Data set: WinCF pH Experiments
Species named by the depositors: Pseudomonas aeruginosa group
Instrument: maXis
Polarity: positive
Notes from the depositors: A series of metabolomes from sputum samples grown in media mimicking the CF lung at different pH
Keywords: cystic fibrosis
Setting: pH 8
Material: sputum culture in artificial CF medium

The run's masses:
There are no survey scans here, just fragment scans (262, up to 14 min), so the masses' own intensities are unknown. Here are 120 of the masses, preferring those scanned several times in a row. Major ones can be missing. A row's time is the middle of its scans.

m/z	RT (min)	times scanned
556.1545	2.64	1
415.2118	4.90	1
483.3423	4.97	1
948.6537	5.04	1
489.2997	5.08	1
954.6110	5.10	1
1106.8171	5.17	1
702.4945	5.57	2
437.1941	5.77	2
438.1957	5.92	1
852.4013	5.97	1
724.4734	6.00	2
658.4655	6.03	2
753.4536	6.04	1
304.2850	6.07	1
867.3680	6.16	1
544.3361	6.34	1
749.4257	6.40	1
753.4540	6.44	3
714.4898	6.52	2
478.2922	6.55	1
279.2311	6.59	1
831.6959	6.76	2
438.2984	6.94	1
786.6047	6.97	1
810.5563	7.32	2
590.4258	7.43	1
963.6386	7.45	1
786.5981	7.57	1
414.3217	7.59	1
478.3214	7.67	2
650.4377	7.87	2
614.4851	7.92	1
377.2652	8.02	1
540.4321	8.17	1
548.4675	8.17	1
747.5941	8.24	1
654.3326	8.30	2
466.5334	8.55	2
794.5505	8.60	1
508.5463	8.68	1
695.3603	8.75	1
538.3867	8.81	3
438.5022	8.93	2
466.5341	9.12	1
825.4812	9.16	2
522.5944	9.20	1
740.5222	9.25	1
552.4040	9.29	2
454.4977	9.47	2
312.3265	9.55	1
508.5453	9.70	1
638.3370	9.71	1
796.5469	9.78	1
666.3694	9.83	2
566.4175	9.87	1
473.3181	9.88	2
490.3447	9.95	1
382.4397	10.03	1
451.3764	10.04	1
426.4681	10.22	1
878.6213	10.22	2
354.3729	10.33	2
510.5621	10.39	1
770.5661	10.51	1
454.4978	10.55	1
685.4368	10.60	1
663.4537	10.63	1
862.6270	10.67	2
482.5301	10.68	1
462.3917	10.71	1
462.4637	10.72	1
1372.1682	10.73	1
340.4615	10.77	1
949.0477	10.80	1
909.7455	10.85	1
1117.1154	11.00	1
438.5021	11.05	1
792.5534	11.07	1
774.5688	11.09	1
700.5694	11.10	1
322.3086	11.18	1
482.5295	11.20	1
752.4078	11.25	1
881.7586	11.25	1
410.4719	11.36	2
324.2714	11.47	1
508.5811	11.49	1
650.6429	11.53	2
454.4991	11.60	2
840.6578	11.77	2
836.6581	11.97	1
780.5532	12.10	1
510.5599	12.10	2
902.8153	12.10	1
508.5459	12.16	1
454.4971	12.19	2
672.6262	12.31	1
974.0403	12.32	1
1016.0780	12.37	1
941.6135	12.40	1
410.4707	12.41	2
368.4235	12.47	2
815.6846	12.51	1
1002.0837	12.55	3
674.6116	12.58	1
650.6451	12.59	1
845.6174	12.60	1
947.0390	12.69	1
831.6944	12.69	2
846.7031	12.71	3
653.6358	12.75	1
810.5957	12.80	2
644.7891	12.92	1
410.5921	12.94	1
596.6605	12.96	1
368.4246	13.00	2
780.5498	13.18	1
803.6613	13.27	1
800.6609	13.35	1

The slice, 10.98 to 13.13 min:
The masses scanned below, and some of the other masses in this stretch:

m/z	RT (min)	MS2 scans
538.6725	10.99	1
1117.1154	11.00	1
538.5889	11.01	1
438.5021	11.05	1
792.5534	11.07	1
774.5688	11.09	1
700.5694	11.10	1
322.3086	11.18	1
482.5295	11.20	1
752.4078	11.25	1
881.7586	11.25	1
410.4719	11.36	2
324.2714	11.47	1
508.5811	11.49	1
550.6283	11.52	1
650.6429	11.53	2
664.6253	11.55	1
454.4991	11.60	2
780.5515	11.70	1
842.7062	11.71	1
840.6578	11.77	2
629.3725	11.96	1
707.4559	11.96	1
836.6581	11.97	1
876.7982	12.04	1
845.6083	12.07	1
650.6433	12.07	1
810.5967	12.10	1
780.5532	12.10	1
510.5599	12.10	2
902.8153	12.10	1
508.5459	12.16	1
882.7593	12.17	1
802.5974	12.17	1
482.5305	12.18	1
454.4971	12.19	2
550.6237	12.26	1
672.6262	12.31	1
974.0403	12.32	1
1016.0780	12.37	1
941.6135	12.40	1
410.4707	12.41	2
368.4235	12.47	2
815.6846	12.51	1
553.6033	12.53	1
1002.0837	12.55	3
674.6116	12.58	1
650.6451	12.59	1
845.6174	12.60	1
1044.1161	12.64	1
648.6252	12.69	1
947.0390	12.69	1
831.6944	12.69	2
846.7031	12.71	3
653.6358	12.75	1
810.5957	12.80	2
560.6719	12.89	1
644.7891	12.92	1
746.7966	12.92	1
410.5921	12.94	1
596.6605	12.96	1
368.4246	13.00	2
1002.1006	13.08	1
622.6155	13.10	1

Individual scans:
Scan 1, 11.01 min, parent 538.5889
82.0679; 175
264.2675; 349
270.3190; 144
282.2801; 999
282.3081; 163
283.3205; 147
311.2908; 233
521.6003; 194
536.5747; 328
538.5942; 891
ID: Tentative composition C36H76NO+. A better scan would help confirm this.

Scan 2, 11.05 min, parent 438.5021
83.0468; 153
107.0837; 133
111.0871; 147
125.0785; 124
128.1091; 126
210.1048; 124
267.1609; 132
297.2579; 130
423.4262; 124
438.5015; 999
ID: Tentative composition C30H64N+. A better scan would help confirm this. Some main peaks are unassigned, so the spectrum may be mixed.

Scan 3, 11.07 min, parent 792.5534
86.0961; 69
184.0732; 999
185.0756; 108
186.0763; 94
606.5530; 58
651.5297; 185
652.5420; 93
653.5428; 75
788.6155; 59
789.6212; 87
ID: Tentative composition C45H79NO8P+.
Peak assignments: 86.0961: C5H12N+; 184.0732: C5H15NO4P+; 652.5420: C39H75NO4P+ (loss of C6H4O4)

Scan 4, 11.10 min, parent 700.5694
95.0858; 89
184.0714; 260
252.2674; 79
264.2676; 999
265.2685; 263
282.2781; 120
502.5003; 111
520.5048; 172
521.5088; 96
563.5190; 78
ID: Lipid: HexCer 18:1;O2/16:0 (C40H77NO8, [M+H]+).
Peak assignments: 95.0858: C7H11+; 252.2674: C17H34N+; 264.2676: C18H34N+; 282.2781: C18H36NO+; 502.5003: C34H64NO+ (loss of C6H14O7); 520.5048: C34H66NO2+ (loss of C6H12O6); 521.5088: C38H65+

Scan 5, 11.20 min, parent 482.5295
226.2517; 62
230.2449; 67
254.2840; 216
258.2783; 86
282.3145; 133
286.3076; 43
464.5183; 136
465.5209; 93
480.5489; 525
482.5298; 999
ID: Likely formula C32H67NO ([M+H]+, ion C32H68NO+).

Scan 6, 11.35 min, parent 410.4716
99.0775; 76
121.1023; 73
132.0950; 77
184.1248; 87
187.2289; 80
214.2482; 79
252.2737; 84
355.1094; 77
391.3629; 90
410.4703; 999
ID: Tentative composition C28H60N+. A better scan would help confirm this.

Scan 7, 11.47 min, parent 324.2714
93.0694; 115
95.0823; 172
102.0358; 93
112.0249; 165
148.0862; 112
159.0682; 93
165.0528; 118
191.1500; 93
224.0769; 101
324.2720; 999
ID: Low-mass fragments fit 93.0694 C7H9+.

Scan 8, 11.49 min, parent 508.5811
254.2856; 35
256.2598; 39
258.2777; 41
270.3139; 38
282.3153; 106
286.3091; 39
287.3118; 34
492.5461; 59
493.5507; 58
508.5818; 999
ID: Tentative composition C35H74N+.

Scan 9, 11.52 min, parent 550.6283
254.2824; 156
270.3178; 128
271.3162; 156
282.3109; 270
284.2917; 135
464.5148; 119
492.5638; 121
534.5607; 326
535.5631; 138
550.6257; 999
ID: Tentative composition C38H80N+.

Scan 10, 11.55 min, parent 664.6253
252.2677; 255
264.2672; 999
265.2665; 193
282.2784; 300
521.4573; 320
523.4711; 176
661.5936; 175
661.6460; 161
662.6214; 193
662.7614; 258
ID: Probably Cer 42:2;O3, C42H81NO4, as [M+H]+.

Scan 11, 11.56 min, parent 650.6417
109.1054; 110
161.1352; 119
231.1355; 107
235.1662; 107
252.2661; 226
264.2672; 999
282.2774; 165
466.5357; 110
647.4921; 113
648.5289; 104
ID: ceramide; Cer 18:1;O2/24:0; C42H83NO3; [M+H]+. Double-bond positions are not determined.
Peak assignments: 264.2672: C18H34N+; 282.2774: C18H36NO+; 466.5357: C32H68N+ (loss of C10H16O3)

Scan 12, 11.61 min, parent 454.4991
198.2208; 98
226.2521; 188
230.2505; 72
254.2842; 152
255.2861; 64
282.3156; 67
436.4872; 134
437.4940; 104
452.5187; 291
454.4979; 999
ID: Composition C30H64NO+; not identified further. A better scan would help confirm this.

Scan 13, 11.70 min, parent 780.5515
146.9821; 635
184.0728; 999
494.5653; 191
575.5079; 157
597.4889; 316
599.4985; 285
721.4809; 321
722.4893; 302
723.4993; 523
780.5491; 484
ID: Tentative composition C42H80NNaO8P+.
Peak assignments: 146.9821: C2H5NaO4P+; 494.5653: C34H72N+; 597.4889: C39H65O4+; 599.4985: C37H68NaO4+ (loss of C5H12NO4P); 721.4809: C39H71NaO8P+ (loss of C3H9N); 722.4893: C39H72NaO8P+•; 780.5491: C42H80NNaO8P+ precursor

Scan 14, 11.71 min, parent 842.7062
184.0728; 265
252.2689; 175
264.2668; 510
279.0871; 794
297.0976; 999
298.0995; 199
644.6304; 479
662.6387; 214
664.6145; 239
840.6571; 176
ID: Probably HexCer 43:1;O3, C49H95NO9, as [M+H]+.
Peak assignments: 252.2689: C17H34N+; 264.2668: C18H34N+; 279.0871: C14H15O6+; 297.0976: C14H17O7+; 644.6304: C43H82NO2+ (loss of C6H14O7); 662.6387: C47H82O+•; 664.6145: C46H80O2+•

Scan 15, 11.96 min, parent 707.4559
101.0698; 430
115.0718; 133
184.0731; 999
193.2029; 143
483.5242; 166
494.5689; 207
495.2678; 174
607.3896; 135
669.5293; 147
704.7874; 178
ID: Low-mass fragments fit 101.0698 C4H9N2O+.

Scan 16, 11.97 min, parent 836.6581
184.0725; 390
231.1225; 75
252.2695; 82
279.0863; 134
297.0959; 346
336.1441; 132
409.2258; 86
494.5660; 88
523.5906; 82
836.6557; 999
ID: Tentative composition C49H91NO7P+. A better scan would help confirm this.

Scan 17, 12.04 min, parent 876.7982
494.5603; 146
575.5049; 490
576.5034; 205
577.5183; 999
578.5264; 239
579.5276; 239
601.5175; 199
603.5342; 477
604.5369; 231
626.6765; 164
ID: Level 3: TG 52:2 | C55H102O6 | [M+NH4]+.
Peak assignments: 575.5049: C37H67O4+; 577.5183: C37H69O4+; 603.5342: C39H71O4+

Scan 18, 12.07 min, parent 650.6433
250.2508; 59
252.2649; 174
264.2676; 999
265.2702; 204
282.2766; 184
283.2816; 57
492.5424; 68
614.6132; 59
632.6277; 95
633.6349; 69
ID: Fragments are those of a ceramide. Mass fits Cer 18:1;O2/24:0, C42H83NO3, as [M+H]+.
Peak assignments: 264.2676: C18H34N+

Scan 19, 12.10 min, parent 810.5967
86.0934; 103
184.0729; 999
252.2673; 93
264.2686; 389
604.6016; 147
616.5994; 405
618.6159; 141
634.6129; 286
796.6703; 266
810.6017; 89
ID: Probably PC 38:4, C46H84NO8P, as [M+H]+.
Peak assignments: 184.0729: C5H15NO4P+; 252.2673: C17H34N+; 264.2686: C18H34N+; 604.6016: C40H78NO2+; 616.5994: C41H78NO2+ (loss of C5H7O6P); 618.6159: C41H80NO2+ (loss of C5H5O6P); 634.6129: C41H80NO3+ (loss of C5H5O5P); 810.6017: C46H85NO8P+ precursor

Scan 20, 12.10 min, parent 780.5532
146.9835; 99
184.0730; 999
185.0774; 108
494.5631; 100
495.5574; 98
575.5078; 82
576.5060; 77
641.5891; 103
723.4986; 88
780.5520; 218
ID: Likely formula C44H78NO8P ([M+H]+, ion C44H79NO8P+).
Peak assignments: 146.9835: C4H4O4P+; 184.0730: C5H15NO4P+; 494.5631: C34H72N+; 641.5891: C43H77O3+ (loss of CH2NO5P); 780.5520: C44H79NO8P+ precursor

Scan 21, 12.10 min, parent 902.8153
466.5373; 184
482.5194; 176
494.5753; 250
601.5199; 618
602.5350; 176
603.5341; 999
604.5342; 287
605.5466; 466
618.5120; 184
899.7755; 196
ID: Level 3: TG 54:3 | C57H104O6 | [M+NH4]+. Sum composition; the individual chains are not resolved.
Peak assignments: 601.5199: C39H69O4+; 602.5350: C35H72NO6+; 603.5341: C39H71O4+; 605.5466: C39H73O4+; 618.5120: C38H68NO5+

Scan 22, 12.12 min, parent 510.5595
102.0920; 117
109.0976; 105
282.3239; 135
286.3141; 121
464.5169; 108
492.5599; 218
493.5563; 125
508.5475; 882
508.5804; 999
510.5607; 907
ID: Tentative composition C34H72NO+. A better scan would help confirm this.

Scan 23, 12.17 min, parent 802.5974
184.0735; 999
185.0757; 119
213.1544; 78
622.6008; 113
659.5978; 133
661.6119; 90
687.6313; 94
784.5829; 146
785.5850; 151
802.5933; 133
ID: A weak lead: PC 36:2;O, C44H84NO9P, [M+H]+.
Peak assignments: 184.0735: C5H15NO4P+; 659.5978: C43H79O4+ (loss of CH6NO5P); 661.6119: C43H81O4+ (loss of CH4NO5P); 784.5829: C44H83NO8P+ (loss of H2O); 802.5933: C44H85NO9P+ precursor

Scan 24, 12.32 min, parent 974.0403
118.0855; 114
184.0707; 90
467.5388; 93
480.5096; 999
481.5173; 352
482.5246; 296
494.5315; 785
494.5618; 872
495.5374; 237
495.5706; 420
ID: Low-mass fragments fit 118.0855 C5H12NO2+.

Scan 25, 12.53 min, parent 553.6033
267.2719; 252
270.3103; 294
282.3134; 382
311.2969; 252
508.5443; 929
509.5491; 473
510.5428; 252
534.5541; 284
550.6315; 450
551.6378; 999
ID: Tentative composition C36H77N2O+. This ion alone may not settle the call. Some main peaks are unassigned, so the spectrum may be mixed.

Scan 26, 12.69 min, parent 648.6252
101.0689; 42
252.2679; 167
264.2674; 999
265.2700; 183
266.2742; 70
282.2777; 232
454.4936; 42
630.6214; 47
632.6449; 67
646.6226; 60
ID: Cer 18:1;O2/24:1, C42H81NO3, [M+H]+; ceramide by its class-specific fragments. Double-bond positions are not determined.
Peak assignments: 252.2679: C17H34N+; 264.2674: C18H34N+; 282.2777: C18H36NO+; 630.6214: C42H80NO2+ (loss of H2O)

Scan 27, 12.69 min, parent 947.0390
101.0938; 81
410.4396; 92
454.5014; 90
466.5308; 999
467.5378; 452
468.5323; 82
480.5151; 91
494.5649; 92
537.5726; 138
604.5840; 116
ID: No confident match or formula.

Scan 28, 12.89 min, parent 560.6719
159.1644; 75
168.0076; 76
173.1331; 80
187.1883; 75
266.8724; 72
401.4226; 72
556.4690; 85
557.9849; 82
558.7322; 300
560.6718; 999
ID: Low-mass fragments fit 173.1331 C13H17+.

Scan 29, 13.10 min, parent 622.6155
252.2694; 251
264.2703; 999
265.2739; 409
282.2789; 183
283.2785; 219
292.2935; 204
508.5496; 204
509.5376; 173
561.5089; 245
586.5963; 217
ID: Fragments are those of a ceramide. Mass fits Cer 18:1;O2/22:0, C40H79NO3, as [M+H]+. Double-bond positions are not determined.
Peak assignments: 252.2694: C17H34N+; 282.2789: C18H36NO+

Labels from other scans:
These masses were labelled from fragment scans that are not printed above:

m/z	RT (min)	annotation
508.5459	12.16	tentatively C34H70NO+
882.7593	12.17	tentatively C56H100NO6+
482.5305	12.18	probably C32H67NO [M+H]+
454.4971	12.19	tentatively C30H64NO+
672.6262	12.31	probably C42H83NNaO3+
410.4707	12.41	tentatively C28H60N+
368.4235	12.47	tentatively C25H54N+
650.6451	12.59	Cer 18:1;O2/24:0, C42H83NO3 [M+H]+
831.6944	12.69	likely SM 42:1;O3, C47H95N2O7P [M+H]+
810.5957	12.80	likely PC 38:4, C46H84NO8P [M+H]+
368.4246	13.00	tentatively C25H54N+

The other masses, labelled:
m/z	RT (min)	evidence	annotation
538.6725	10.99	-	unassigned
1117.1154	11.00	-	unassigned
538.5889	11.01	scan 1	tentatively C36H76NO+
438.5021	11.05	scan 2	tentatively C30H64N+ (the spectrum may be mixed)
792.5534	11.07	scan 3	tentatively C45H79NO8P+
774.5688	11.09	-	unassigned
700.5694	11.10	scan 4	HexCer 18:1;O2/16:0, C40H77NO8 [M+H]+
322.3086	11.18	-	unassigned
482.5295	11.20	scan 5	probably C32H67NO [M+H]+
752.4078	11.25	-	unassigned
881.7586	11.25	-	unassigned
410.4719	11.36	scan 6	tentatively C28H60N+
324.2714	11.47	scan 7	unassigned
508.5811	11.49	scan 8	tentatively C35H74N+
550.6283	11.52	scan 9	tentatively C38H80N+
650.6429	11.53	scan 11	Cer 18:1;O2/24:0, C42H83NO3 [M+H]+
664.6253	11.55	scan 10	likely Cer 42:2;O3, C42H81NO4 [M+H]+
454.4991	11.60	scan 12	probably C30H64NO+
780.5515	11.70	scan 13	tentatively C42H80NNaO8P+
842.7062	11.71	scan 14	likely HexCer 43:1;O3, C49H95NO9 [M+H]+
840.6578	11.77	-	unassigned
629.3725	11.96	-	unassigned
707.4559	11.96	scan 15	unassigned
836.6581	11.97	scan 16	tentatively C49H91NO7P+
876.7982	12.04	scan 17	TG 52:2, C55H102O6 [M+NH4]+
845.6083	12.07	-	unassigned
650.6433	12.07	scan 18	Cer 18:1;O2/24:0, C42H83NO3 [M+H]+
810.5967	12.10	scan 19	likely PC 38:4, C46H84NO8P [M+H]+
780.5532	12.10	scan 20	probably C44H78NO8P [M+H]+
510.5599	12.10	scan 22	tentatively C34H72NO+
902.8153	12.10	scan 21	TG 54:3, C57H104O6 [M+NH4]+
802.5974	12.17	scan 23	tentatively PC 36:2;O, C44H84NO9P [M+H]+
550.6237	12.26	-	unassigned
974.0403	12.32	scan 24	unassigned
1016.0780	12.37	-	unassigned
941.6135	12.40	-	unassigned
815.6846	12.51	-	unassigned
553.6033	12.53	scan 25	tentatively C36H77N2O+ (the spectrum may be mixed)
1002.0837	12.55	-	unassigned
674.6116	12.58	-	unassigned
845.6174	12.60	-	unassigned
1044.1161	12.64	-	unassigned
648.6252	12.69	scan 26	Cer 18:1;O2/24:1, C42H81NO3 [M+H]+
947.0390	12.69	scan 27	unassigned
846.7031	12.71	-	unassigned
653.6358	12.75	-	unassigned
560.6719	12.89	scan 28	unassigned
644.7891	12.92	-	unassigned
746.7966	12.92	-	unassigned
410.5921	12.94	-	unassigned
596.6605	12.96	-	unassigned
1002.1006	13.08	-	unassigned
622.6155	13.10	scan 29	Cer 18:1;O2/22:0, C40H79NO3 [M+H]+